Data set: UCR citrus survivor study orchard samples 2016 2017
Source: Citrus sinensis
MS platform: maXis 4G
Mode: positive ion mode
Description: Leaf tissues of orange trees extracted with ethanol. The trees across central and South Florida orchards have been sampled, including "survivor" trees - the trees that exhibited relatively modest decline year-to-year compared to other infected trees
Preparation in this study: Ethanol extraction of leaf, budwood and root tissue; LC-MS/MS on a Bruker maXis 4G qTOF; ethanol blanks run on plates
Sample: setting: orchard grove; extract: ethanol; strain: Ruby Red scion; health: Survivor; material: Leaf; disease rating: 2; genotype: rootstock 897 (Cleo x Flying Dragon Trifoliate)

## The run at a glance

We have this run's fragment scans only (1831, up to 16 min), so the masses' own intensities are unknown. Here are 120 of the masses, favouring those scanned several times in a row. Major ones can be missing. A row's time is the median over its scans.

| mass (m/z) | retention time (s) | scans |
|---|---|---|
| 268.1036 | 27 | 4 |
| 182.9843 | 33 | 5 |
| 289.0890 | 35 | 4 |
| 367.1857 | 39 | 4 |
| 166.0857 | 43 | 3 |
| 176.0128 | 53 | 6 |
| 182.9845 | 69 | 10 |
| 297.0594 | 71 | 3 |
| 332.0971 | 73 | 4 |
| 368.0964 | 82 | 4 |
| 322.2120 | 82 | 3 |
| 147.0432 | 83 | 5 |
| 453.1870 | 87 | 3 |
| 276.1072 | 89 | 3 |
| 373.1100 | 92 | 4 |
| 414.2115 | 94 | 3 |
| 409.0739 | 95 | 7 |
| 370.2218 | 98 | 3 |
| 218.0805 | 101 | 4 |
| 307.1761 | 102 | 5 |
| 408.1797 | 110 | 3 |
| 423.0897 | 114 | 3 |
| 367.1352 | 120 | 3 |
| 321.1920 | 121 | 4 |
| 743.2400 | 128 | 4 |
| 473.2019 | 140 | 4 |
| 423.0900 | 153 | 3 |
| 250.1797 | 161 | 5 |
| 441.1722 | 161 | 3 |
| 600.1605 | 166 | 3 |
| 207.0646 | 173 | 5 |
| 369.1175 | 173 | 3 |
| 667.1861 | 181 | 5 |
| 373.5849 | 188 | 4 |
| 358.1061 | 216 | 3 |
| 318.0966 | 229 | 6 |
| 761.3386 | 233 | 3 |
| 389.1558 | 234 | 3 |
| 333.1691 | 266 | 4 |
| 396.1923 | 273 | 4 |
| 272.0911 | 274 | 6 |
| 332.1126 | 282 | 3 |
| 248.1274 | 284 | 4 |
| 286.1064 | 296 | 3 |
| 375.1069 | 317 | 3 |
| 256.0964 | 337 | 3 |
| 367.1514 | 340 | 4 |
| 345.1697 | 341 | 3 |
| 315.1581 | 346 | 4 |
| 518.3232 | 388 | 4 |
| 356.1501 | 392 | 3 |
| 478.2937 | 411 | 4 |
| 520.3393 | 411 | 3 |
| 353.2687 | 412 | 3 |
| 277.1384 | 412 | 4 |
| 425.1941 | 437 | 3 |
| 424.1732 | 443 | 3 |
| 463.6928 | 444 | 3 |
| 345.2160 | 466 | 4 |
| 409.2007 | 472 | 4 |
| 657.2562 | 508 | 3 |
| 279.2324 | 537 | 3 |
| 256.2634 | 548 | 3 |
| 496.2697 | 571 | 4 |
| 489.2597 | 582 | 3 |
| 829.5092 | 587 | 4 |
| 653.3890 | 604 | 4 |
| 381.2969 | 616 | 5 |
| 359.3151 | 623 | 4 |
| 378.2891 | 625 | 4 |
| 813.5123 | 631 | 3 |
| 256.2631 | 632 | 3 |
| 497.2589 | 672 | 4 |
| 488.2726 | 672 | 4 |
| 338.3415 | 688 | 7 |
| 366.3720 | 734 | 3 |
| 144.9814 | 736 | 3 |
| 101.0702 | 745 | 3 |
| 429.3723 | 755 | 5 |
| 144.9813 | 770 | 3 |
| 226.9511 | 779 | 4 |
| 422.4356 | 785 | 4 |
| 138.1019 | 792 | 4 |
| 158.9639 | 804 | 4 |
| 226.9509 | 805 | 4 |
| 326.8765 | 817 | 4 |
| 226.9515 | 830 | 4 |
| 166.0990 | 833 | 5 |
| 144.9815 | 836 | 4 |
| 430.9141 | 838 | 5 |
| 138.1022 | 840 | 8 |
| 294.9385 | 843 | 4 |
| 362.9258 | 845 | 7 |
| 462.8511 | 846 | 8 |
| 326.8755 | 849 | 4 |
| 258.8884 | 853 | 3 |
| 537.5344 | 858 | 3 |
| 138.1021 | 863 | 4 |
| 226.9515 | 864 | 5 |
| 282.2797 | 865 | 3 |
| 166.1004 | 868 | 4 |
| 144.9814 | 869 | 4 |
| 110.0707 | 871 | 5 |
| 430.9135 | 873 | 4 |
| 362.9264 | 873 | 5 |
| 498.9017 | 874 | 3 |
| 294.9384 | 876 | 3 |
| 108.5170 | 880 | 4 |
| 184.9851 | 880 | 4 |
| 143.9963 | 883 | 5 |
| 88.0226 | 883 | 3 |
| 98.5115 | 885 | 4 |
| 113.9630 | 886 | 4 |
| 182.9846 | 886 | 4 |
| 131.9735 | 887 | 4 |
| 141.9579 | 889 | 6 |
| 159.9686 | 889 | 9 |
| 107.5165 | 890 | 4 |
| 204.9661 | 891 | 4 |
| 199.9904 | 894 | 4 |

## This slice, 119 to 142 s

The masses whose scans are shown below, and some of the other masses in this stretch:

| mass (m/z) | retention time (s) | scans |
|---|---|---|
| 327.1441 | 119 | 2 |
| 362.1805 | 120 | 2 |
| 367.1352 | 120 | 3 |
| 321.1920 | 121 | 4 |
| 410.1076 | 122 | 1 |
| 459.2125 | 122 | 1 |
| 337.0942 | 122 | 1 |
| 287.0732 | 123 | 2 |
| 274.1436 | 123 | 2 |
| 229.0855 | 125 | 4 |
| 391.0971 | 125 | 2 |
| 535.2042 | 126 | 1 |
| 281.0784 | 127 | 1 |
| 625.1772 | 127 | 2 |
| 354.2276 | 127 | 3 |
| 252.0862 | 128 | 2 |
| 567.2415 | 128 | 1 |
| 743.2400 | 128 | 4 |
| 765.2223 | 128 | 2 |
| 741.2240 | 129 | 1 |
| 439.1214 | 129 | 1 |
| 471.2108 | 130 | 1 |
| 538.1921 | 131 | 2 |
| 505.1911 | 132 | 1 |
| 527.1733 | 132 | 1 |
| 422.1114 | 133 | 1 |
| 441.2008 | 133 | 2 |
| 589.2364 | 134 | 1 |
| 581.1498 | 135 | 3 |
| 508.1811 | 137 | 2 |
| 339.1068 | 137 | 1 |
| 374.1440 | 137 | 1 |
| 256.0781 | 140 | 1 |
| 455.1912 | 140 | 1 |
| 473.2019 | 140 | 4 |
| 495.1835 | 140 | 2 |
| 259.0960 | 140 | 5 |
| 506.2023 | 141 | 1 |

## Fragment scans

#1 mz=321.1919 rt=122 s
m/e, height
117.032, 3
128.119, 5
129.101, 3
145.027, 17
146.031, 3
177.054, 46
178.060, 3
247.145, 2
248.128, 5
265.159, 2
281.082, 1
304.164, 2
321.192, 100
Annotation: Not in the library, but it fragments like Feruloyl agmatine (COc1cc(C=CC(=O)NCCCCN=C(N)N)ccc1O) offset by +14.0157 = +CH2. So [M+H]+ of C16H24N4O3. The link is tentative.
Peak formulas, by exact mass:
117.032 = C8H5O+
128.119 = C6H14N3+
129.101 = C6H13N2O+
145.027 = C9H5O2+
177.054 = C10H9O3+
247.145 = C14H19N2O2+ loss of C2H6N2O
248.128 = C14H18NO3+ loss of C2H7N3
304.164 = C16H22N3O3+ loss of NH3
321.192 = C16H25N4O3+ precursor

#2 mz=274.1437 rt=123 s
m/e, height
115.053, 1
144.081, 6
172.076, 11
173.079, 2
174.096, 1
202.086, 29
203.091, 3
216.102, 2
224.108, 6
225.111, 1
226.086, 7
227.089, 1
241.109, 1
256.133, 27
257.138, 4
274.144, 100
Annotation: Likely formula C16H19NO3 ([M+H]+, ion C16H20NO3+). Likely class: Quinolines and derivatives.
Peak formulas, by exact mass:
144.081 = C10H10N+
172.076 = C11H10NO+
202.086 = C12H12NO2+ loss of C4H8O
216.102 = C13H14NO2+ loss of C3H6O
224.108 = C15H14NO+
226.086 = C14H12NO2+
256.133 = C16H18NO2+ loss of H2O
274.144 = C16H20NO3+ precursor
Chance of each structure:
COc1c(CC2OC2(C)C)c(=O)n(C)c2ccccc12 as [M+H]+: 14%
Edulinine, COc1c(CC(O)C(C)(C)O)c(=O)n(C)c2ccccc12 as [M+H-H2O]+: 11%
Orijanone, COc1c(CC(=O)C(C)C)c(=O)n(C)c2ccccc12 as [M+H]+: 11%
COc1c2c(nc3c(C)cccc13)OC(C(C)(C)O)C2 as [M+H]+ (in silico): 6%
not listed: 58%

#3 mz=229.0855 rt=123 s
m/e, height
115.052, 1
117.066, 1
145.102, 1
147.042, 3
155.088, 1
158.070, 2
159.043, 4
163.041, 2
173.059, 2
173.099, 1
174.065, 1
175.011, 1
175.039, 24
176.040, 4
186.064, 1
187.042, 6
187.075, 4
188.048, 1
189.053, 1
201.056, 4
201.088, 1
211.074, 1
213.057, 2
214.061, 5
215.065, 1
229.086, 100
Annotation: Likely formula C14H12O3 ([M+H]+, ion C14H13O3+).
Peak formulas, by exact mass:
145.102 = C11H13+ loss of C3O3
159.043 = C10H7O2+ loss of C4H6O
173.059 = C11H9O2+ loss of C3H4O
175.039 = C10H7O3+ loss of C4H6
187.075 = C12H11O2+ loss of C2H2O
201.056 = C12H9O3+ loss of C2H4
211.074 = C14H11O2+ loss of H2O
229.086 = C14H13O3+ precursor
Chance of each structure for C14H12O3 [M+H]+:
Seselin, CC1(C)C=Cc2c(ccc3ccc(=O)oc23)O1: 19%
Xanthyletin, CC1(C)C=Cc2cc3ccc(=O)oc3cc2O1: 11%
not listed: 70%

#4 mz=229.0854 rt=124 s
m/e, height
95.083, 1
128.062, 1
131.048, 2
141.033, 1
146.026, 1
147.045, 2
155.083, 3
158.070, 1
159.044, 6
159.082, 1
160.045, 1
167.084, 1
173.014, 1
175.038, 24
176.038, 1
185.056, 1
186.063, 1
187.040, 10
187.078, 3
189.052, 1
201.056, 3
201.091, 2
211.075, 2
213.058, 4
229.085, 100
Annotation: The ion is C14H13O3+.
Peak formulas, by exact mass:
131.048 = C9H7O+ loss of C5H6O2
159.044 = C10H7O2+ loss of C4H6O
167.084 = C13H11+ loss of CH2O3
175.038 = C10H7O3+ loss of C4H6
187.040 = C11H7O3+ loss of C3H6
201.056 = C12H9O3+ loss of C2H4
201.091 = C13H13O2+ loss of CO
211.075 = C14H11O2+ loss of H2O
229.085 = C14H13O3+ precursor

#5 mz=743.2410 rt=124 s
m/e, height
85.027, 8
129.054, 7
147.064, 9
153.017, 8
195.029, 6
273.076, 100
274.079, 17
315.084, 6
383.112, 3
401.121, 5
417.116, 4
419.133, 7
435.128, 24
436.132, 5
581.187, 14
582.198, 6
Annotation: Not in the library, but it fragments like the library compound (CC1OC(OC2C(Oc3cc(O)c4c(=O)cc(-c5ccc(O)cc5)oc4c3)OC(COC3OC(CO)C(O)C(O)C3O)C(O)C2O)C(O)C(O)C1O) offset by +2.0157 = +H2. Formula C33H42O19, [M+H]+. The scaffold is a hypothesis.
Peak formulas, by exact mass:
85.027 = C4H5O2+
129.054 = C6H9O3+
147.064 = C6H11O4+
153.017 = C7H5O4+
273.076 = C15H13O5+
435.128 = C21H23O10+
581.187 = C27H33O14+

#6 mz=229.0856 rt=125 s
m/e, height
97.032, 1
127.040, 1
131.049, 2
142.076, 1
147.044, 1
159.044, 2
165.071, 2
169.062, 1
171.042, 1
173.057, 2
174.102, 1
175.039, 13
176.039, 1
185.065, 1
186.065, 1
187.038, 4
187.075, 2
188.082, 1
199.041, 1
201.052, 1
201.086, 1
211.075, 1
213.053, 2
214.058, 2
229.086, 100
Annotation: The ion is C14H13O3+.
Peak formulas, by exact mass:
127.040 = C6H7O3+
131.049 = C9H7O+ loss of C5H6O2
147.044 = C9H7O2+ loss of C5H6O
159.044 = C10H7O2+ loss of C4H6O
165.071 = C13H9+ loss of CH2O2 + H2O
175.039 = C10H7O3+ loss of C4H6
187.038 = C11H7O3+ loss of C3H6
187.075 = C12H11O2+ loss of C2H2O
211.075 = C14H11O2+ loss of H2O
213.053 = C13H9O3+ loss of CH4
229.086 = C14H13O3+ precursor

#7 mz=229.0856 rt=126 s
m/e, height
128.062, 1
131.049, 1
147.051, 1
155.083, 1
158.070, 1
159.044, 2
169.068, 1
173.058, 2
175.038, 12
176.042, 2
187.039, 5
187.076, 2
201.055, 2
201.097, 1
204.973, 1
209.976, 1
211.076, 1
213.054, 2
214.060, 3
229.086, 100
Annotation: Likely formula C14H12O3 ([M+H]+, ion C14H13O3+).
Peak formulas, by exact mass:
131.049 = C9H7O+ loss of C5H6O2
159.044 = C10H7O2+ loss of C4H6O
175.038 = C10H7O3+ loss of C4H6
187.039 = C11H7O3+ loss of C3H6
187.076 = C12H11O2+ loss of C2H2O
201.055 = C12H9O3+ loss of C2H4
211.076 = C14H11O2+ loss of H2O
213.054 = C13H9O3+ loss of CH4
229.086 = C14H13O3+ precursor
Chance of each structure for C14H12O3 [M+H]+:
Seselin, CC1(C)C=Cc2c(ccc3ccc(=O)oc23)O1: 19%
Xanthyletin, CC1(C)C=Cc2cc3ccc(=O)oc3cc2O1: 11%
not listed: 70%

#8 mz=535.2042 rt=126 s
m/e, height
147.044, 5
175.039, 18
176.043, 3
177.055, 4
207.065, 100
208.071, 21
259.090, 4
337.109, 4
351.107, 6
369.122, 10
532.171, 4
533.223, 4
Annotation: Likely formula C23H34O14 ([M+H]+, ion C23H35O14+).
Peak formulas, by exact mass:
147.044 = C9H7O2+
175.039 = C10H7O3+
207.065 = C11H11O4+
Chance of each structure for C23H34O14 [M+H]+:
COc1cc(C=CC(=O)OCC2OC(OCC(O)C(O)C(O)C(C)O)C(O)C(O)C2O)cc(OC)c1O (in silico): 20%
not listed: 80%

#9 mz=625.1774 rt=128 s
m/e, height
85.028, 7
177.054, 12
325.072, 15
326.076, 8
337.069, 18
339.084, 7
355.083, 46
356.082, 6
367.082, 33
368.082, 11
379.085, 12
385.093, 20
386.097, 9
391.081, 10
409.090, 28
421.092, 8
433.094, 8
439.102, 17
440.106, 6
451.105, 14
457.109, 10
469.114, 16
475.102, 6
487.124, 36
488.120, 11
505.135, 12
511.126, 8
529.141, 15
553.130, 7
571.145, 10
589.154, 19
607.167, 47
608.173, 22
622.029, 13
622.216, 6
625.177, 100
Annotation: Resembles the [M+H]+ spectrum of 5,7-dihydroxy-3-(4-hydroxyphenyl)-6,8-bis[3,4,5-trihydroxy-6-(hydroxymethyl)oxan-2-yl]chromen-4-one (O=c1c(-c2ccc(O)cc2)coc2c(C3OC(CO)C(O)C(O)C3O)c(O)c(C3OC(CO)C(O)C(O)C3O)c(O)c12, m/z 595.1657); the precursor differs by +CH2O. Likely C28H32O16, observed as [M+H]+. The scaffold is a hypothesis.
Peak formulas, by exact mass:
325.072 = C18H13O6+
337.069 = C19H13O6+
339.084 = C19H15O6+
367.082 = C20H15O7+
379.085 = C14H19O12+
385.093 = C20H17O8+
433.094 = C17H21O13+
451.105 = C17H23O14+
457.109 = C23H21O10+
475.102 = C26H19O9+
487.124 = C24H23O11+
505.135 = C24H25O12+
553.130 = C28H25O12+
571.145 = C28H27O13+ loss of 3 H2O
589.154 = C28H29O14+ loss of 2 H2O
607.167 = C28H31O15+ loss of H2O
625.177 = C28H33O16+ precursor

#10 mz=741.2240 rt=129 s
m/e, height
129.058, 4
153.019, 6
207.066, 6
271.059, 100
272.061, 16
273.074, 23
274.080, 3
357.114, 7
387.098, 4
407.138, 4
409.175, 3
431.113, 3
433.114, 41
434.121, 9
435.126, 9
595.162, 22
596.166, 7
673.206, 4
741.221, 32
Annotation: The ion is C33H41O19+. Likely class: Flavonoids.
Peak formulas, by exact mass:
153.019 = C7H5O4+
207.066 = C11H11O4+
271.059 = C15H11O5+
273.074 = C15H13O5+
387.098 = C27H15O3+
407.138 = C13H27O14+
433.114 = C21H21O10+
435.126 = C21H23O10+
595.162 = C27H31O15+
741.221 = C33H41O19+ precursor
Chance of each structure for C33H41O19 [M]+:
Pelargonidin 3-robinobioside-5-glucoside, CC1OC(OCC2OC(Oc3cc4c(OC5OC(CO)C(O)C(O)C5O)cc(O)cc4[o+]c3-c3ccc(O)cc3)C(O)C(O)C2O)C(O)C(O)C1O: 10%
CC1OC(OCC2OC(Oc3cc4c(O)cc(OC5OC(CO)C(O)C(O)C5O)cc4[o+]c3-c3ccc(O)cc3)C(O)C(O)C2O)C(O)C(O)C1O: 3%
not listed: 87%

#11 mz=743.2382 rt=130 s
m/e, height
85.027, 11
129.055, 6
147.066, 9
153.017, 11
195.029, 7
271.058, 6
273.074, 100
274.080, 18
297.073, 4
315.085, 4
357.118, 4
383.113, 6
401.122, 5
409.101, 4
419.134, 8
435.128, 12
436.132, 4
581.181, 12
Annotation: Likely formula C33H42O19 ([M+H]+, ion C33H43O19+). Likely class: Flavonoids.
Peak formulas, by exact mass:
85.027 = C4H5O2+
129.055 = C6H9O3+
147.066 = C6H11O4+
153.017 = C7H5O4+
195.029 = C9H7O5+
271.058 = C15H11O5+
273.074 = C15H13O5+
297.073 = C17H13O5+
315.085 = C17H15O6+
383.113 = C21H19O7+
401.122 = C21H21O8+
419.134 = C21H23O9+
435.128 = C21H23O10+
581.181 = C27H33O14+

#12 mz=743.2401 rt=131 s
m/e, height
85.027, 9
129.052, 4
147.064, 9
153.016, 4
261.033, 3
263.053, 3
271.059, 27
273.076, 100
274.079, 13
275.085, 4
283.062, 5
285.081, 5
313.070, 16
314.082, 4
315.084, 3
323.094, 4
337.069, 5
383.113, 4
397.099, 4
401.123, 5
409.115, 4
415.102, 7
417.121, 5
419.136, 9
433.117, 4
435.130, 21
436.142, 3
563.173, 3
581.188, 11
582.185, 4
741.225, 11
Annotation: Likely formula C33H42O19 ([M+H]+, ion C33H43O19+). Likely class: Flavonoids.
Peak formulas, by exact mass:
85.027 = C4H5O2+
147.064 = C6H11O4+
271.059 = C15H11O5+
273.076 = C15H13O5+
283.062 = C16H11O5+
285.081 = C9H17O10+
313.070 = C17H13O6+
337.069 = C19H13O6+
401.123 = C21H21O8+
415.102 = C21H19O9+
433.117 = C14H25O15+
435.130 = C21H23O10+
581.188 = C27H33O14+

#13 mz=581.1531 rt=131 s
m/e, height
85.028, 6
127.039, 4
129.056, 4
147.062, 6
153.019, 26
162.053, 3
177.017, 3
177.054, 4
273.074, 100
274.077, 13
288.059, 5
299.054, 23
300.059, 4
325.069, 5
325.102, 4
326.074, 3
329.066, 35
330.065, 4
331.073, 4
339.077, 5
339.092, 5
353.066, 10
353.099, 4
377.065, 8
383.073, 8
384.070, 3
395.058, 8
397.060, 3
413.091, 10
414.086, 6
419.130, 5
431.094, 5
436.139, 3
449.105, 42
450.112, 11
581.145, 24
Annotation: The ion is C26H29O15+. Likely class: Flavonoids.
Peak formulas, by exact mass:
85.028 = C4H5O2+
153.019 = C7H5O4+
177.054 = C10H9O3+
273.074 = C15H13O5+
299.054 = C16H11O6+
325.069 = C18H13O6+
329.066 = C17H13O7+
339.077 = C8H19O14+
339.092 = C12H19O11+
353.066 = C19H13O7+
353.099 = C20H17O6+
383.073 = C20H15O8+
395.058 = C17H15O11+
413.091 = C14H21O14+
419.130 = C21H23O9+
431.094 = C21H19O10+
449.105 = C21H21O11+
581.145 = C26H29O15+ precursor

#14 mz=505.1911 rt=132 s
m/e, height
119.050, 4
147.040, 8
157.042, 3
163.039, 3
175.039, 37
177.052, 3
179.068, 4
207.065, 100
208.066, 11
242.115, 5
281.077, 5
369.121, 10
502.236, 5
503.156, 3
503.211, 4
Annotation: Likely formula C22H32O13 ([M+H]+, ion C22H33O13+). Likely class: Fatty Acyls.
Peak formulas, by exact mass:
175.039 = C10H7O3+
179.068 = C10H11O3+
207.065 = C11H11O4+
369.121 = C17H21O9+
Chance of each structure for C22H32O13 [M+H]+:
COc1cc(C=CC(=O)OCC2OC(OCC(O)C(C)(O)CO)C(O)C(O)C2O)cc(OC)c1O: 25%
COc1cc(C=CC(=O)OCC2OC(OCC(C)(O)C(O)CO)C(O)C(O)C2O)cc(OC)c1O: 10%
not listed: 65%

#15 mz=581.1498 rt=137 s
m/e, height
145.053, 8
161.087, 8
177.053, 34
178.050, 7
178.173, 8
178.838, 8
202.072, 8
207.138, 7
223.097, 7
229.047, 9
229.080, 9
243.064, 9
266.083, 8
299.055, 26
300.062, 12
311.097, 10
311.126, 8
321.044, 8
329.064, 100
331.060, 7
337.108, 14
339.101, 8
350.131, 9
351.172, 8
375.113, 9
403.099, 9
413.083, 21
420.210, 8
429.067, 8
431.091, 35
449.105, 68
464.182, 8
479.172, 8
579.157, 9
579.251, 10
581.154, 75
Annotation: The ion is C26H29O15+.
Peak formulas, by exact mass:
177.053 = C10H9O3+
207.138 = C13H19O2+
223.097 = C12H15O4+
243.064 = C14H11O4+
299.055 = C16H11O6+
311.097 = C11H19O10+
311.126 = C19H19O4+
321.044 = C11H13O11+
329.064 = C17H13O7+
337.108 = C20H17O5+
339.101 = C23H15O3+
403.099 = C20H19O9+
413.083 = C21H17O9+
429.067 = C17H17O13+
449.105 = C21H21O11+
581.154 = C26H29O15+ precursor

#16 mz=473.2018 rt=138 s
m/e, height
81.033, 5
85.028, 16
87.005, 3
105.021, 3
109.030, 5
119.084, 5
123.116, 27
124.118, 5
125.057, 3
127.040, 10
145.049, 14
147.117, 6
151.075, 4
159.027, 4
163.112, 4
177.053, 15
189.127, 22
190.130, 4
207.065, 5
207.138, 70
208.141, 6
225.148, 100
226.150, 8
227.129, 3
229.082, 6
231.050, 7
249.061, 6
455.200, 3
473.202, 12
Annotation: Likely formula C22H32O11 ([M+H]+, ion C22H33O11+).
Peak formulas, by exact mass:
81.033 = C5H5O+
85.028 = C4H5O2+
119.084 = C9H11+
123.116 = C9H15+
127.040 = C6H7O3+
145.049 = C6H9O4+
147.117 = C11H15+
159.027 = C6H7O5+
163.112 = C11H15O+
177.053 = C10H9O3+
189.127 = C13H17O+
207.065 = C11H11O4+
207.138 = C13H19O2+
225.148 = C13H21O3+
231.050 = C9H11O7+
249.061 = C9H13O8+
473.202 = C22H33O11+ precursor

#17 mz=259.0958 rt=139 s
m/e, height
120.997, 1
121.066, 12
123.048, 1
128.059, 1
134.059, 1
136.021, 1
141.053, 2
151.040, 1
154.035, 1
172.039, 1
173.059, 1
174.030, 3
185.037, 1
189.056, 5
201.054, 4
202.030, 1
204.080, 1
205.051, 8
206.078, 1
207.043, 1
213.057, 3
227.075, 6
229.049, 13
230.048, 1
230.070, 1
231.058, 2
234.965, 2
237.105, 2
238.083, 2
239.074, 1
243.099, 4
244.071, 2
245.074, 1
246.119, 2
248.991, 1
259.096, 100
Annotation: The ion is C15H15O4+.
Peak formulas, by exact mass:
121.066 = C8H9O+
141.053 = C7H9O3+
151.040 = C8H7O3+
173.059 = C11H9O2+ loss of C4H6O2
201.054 = C12H9O3+ loss of C3H6O
205.051 = C11H9O4+ loss of C4H6
229.049 = C13H9O4+ loss of C2H6
259.096 = C15H15O4+ precursor
Chance of each structure for C15H14O4 [M+H]+:
5-Methoxyseselin, COc1cc2c(c3oc(=O)ccc13)C=CC(C)(C)O2: 10%
4-methoxy-8,8-dimethylpyrano[2,3-f]chromen-2-one, COc1cc(=O)oc2c3c(ccc12)OC(C)(C)C=C3: 9%
Xanthoxyletin, COc1c2c(cc3oc(=O)ccc13)OC(C)(C)C=C2: 8%
not listed: 73%

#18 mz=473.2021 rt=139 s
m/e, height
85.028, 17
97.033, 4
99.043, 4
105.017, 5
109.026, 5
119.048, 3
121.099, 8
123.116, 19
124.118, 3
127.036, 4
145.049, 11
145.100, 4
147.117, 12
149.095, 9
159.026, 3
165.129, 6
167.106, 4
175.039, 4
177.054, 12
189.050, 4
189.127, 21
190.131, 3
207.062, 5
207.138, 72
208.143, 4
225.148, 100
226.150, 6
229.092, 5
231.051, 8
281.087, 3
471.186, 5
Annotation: Likely formula C22H32O11 ([M+H]+, ion C22H33O11+).
Peak formulas, by exact mass:
85.028 = C4H5O2+
105.017 = C3H5O4+
123.116 = C9H15+
145.049 = C6H9O4+
147.117 = C11H15+
149.095 = C10H13O+
165.129 = C11H17O+
177.054 = C10H9O3+
189.127 = C13H17O+
207.138 = C13H19O2+
225.148 = C13H21O3+
229.092 = C7H17O8+
231.051 = C9H11O7+

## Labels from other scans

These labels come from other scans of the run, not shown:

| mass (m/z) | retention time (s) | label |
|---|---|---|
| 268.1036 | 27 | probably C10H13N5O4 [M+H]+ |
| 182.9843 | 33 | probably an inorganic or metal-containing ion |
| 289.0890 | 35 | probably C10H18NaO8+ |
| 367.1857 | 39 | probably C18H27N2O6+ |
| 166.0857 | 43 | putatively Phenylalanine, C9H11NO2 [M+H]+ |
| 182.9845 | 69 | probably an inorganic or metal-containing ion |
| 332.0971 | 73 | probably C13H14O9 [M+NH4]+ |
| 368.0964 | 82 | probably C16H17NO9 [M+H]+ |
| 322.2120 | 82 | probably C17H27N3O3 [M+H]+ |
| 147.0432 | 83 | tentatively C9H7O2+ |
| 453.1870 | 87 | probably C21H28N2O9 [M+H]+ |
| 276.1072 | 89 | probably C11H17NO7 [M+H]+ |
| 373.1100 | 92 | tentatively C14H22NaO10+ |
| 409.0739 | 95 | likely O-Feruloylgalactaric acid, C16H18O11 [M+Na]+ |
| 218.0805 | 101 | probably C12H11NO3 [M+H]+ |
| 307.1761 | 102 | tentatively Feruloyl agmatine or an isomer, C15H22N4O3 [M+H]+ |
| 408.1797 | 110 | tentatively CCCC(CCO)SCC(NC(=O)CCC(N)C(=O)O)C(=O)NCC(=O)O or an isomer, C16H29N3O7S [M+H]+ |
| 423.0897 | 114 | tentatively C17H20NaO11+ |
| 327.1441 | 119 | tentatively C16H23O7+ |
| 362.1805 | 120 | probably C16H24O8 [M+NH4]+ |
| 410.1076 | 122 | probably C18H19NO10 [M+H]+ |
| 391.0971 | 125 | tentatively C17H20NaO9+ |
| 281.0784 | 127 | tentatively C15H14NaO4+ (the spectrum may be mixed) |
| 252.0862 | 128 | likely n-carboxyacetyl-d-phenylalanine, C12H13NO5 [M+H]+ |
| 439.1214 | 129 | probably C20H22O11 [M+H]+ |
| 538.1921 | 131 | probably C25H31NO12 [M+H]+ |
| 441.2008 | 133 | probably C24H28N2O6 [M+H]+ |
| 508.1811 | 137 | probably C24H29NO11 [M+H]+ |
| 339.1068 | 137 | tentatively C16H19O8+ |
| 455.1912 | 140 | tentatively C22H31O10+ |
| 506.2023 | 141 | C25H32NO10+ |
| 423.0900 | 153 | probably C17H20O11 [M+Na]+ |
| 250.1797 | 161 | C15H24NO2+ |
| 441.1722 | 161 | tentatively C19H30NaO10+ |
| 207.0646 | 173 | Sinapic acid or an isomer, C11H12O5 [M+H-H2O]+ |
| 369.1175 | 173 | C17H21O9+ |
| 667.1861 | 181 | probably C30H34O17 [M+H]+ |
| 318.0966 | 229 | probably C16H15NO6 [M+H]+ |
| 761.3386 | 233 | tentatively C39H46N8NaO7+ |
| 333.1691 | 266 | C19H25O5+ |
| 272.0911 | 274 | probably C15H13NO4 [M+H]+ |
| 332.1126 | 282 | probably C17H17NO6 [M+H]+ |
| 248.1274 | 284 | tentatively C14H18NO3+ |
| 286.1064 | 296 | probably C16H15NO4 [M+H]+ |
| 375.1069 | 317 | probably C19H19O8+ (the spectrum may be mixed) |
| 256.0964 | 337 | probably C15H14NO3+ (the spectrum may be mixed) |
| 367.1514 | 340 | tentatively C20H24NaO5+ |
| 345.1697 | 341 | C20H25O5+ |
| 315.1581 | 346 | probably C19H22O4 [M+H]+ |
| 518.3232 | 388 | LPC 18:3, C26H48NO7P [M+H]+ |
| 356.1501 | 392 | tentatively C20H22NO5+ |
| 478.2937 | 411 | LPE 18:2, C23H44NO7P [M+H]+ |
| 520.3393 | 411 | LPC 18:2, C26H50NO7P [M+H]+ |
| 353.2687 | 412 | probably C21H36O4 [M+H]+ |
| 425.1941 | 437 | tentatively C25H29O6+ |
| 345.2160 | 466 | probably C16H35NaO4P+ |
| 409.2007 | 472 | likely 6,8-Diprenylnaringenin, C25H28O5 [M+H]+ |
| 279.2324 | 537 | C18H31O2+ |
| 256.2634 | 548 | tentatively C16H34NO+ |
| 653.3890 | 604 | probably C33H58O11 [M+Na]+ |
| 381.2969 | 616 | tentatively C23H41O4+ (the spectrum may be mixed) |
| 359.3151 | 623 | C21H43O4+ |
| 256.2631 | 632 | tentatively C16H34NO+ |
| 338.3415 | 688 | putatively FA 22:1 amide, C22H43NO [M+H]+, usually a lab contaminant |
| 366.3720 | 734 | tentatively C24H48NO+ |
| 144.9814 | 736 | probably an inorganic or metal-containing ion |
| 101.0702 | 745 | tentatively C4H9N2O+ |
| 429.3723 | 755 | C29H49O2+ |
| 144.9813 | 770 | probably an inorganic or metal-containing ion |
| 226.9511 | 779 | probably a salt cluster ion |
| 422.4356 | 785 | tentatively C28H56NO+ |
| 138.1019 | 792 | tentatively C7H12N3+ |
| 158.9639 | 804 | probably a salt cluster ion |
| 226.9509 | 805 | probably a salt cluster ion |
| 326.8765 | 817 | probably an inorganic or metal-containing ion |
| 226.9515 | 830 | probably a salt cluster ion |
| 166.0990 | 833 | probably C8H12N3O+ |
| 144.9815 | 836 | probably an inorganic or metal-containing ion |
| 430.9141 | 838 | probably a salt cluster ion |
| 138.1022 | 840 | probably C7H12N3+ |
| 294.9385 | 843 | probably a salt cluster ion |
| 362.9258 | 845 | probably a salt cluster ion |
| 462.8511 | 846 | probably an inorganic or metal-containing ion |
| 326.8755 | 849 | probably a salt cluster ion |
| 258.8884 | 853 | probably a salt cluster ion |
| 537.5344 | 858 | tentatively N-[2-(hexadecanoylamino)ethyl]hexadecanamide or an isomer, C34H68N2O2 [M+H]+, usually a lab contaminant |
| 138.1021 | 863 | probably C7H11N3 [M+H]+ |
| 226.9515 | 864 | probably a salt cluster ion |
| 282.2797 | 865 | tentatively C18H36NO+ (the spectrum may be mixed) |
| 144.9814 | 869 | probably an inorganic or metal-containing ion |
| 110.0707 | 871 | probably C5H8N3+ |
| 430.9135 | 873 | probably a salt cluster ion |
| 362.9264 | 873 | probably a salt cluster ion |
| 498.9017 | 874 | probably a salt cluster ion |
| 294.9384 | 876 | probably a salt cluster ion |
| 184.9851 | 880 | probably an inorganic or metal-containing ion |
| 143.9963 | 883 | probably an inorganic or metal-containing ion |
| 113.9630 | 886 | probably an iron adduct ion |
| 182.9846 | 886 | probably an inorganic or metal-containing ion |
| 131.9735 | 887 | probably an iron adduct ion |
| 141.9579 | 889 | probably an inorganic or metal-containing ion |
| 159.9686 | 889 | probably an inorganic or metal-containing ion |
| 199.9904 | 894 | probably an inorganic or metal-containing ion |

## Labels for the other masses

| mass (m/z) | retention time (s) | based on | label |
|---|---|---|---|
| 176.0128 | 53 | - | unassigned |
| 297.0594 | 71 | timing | probably [M+H-H2O]+ of the molecule that gives 332.0971 (C13H14O9) |
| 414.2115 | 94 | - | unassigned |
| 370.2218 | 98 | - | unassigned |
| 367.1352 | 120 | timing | probably [M+Na]+ of the molecule that gives 362.1805 (C16H24O8) |
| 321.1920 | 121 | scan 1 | probably C16H24N4O3 [M+H]+ |
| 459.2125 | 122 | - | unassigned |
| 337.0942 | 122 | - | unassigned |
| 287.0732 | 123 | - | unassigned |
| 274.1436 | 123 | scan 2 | probably C16H19NO3 [M+H]+ |
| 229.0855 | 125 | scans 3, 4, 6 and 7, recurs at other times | probably C14H12O3 [M+H]+ (perhaps background, or a peak's tail) |
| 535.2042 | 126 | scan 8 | probably C23H34O14 [M+H]+ |
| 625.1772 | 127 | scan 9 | probably C28H32O16 [M+H]+ |
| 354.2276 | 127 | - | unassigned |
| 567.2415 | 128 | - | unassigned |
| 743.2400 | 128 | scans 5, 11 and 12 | probably C33H42O19 [M+H]+ |
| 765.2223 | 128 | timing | probably [M+Na]+ of the molecule that gives 743.2400 (C33H42O19) |
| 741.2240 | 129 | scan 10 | C33H41O19+ |
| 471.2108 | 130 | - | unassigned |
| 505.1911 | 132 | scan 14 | probably C22H32O13 [M+H]+ |
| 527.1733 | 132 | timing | probably [M+Na]+ of the molecule that gives 505.1911 (C22H32O13) |
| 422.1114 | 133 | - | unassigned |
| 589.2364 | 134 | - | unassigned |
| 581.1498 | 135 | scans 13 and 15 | C26H29O15+ |
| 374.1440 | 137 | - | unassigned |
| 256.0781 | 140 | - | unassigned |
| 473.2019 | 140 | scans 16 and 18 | probably C22H32O11 [M+H]+ |
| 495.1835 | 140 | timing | probably [M+Na]+ of the molecule that gives 473.2019 (C22H32O11) |
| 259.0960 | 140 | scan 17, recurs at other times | C15H15O4+ (perhaps background, or a peak's tail) |
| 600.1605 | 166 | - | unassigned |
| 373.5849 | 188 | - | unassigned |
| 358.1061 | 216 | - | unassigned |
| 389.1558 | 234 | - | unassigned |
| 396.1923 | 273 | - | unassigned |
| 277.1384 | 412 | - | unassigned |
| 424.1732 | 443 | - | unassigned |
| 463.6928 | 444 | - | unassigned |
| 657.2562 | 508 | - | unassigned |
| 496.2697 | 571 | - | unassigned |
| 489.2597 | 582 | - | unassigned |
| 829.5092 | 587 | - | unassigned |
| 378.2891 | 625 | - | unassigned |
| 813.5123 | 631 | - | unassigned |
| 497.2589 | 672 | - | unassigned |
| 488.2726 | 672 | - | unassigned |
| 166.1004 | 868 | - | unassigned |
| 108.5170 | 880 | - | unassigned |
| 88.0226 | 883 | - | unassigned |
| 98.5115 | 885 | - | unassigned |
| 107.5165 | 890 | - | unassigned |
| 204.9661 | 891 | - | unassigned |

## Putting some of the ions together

- At 73 s, 2 masses probably come from one molecule, C13H14O9: 332.0971 [M+NH4]+ and 297.0594 [M+H-H2O]+.
- At 120 s, 2 masses probably come from one molecule, C16H24O8: 362.1805 [M+NH4]+ and 367.1352 [M+Na]+.
- At 128 s, 2 masses probably come from one molecule, C33H42O19: 743.2400 [M+H]+ and 765.2223 [M+Na]+.
- At 132 s, 2 masses probably come from one molecule, C22H32O13: 505.1911 [M+H]+ and 527.1733 [M+Na]+.
- At 140 s, 2 masses probably come from one molecule, C22H32O11: 473.2019 [M+H]+ and 495.1835 [M+Na]+.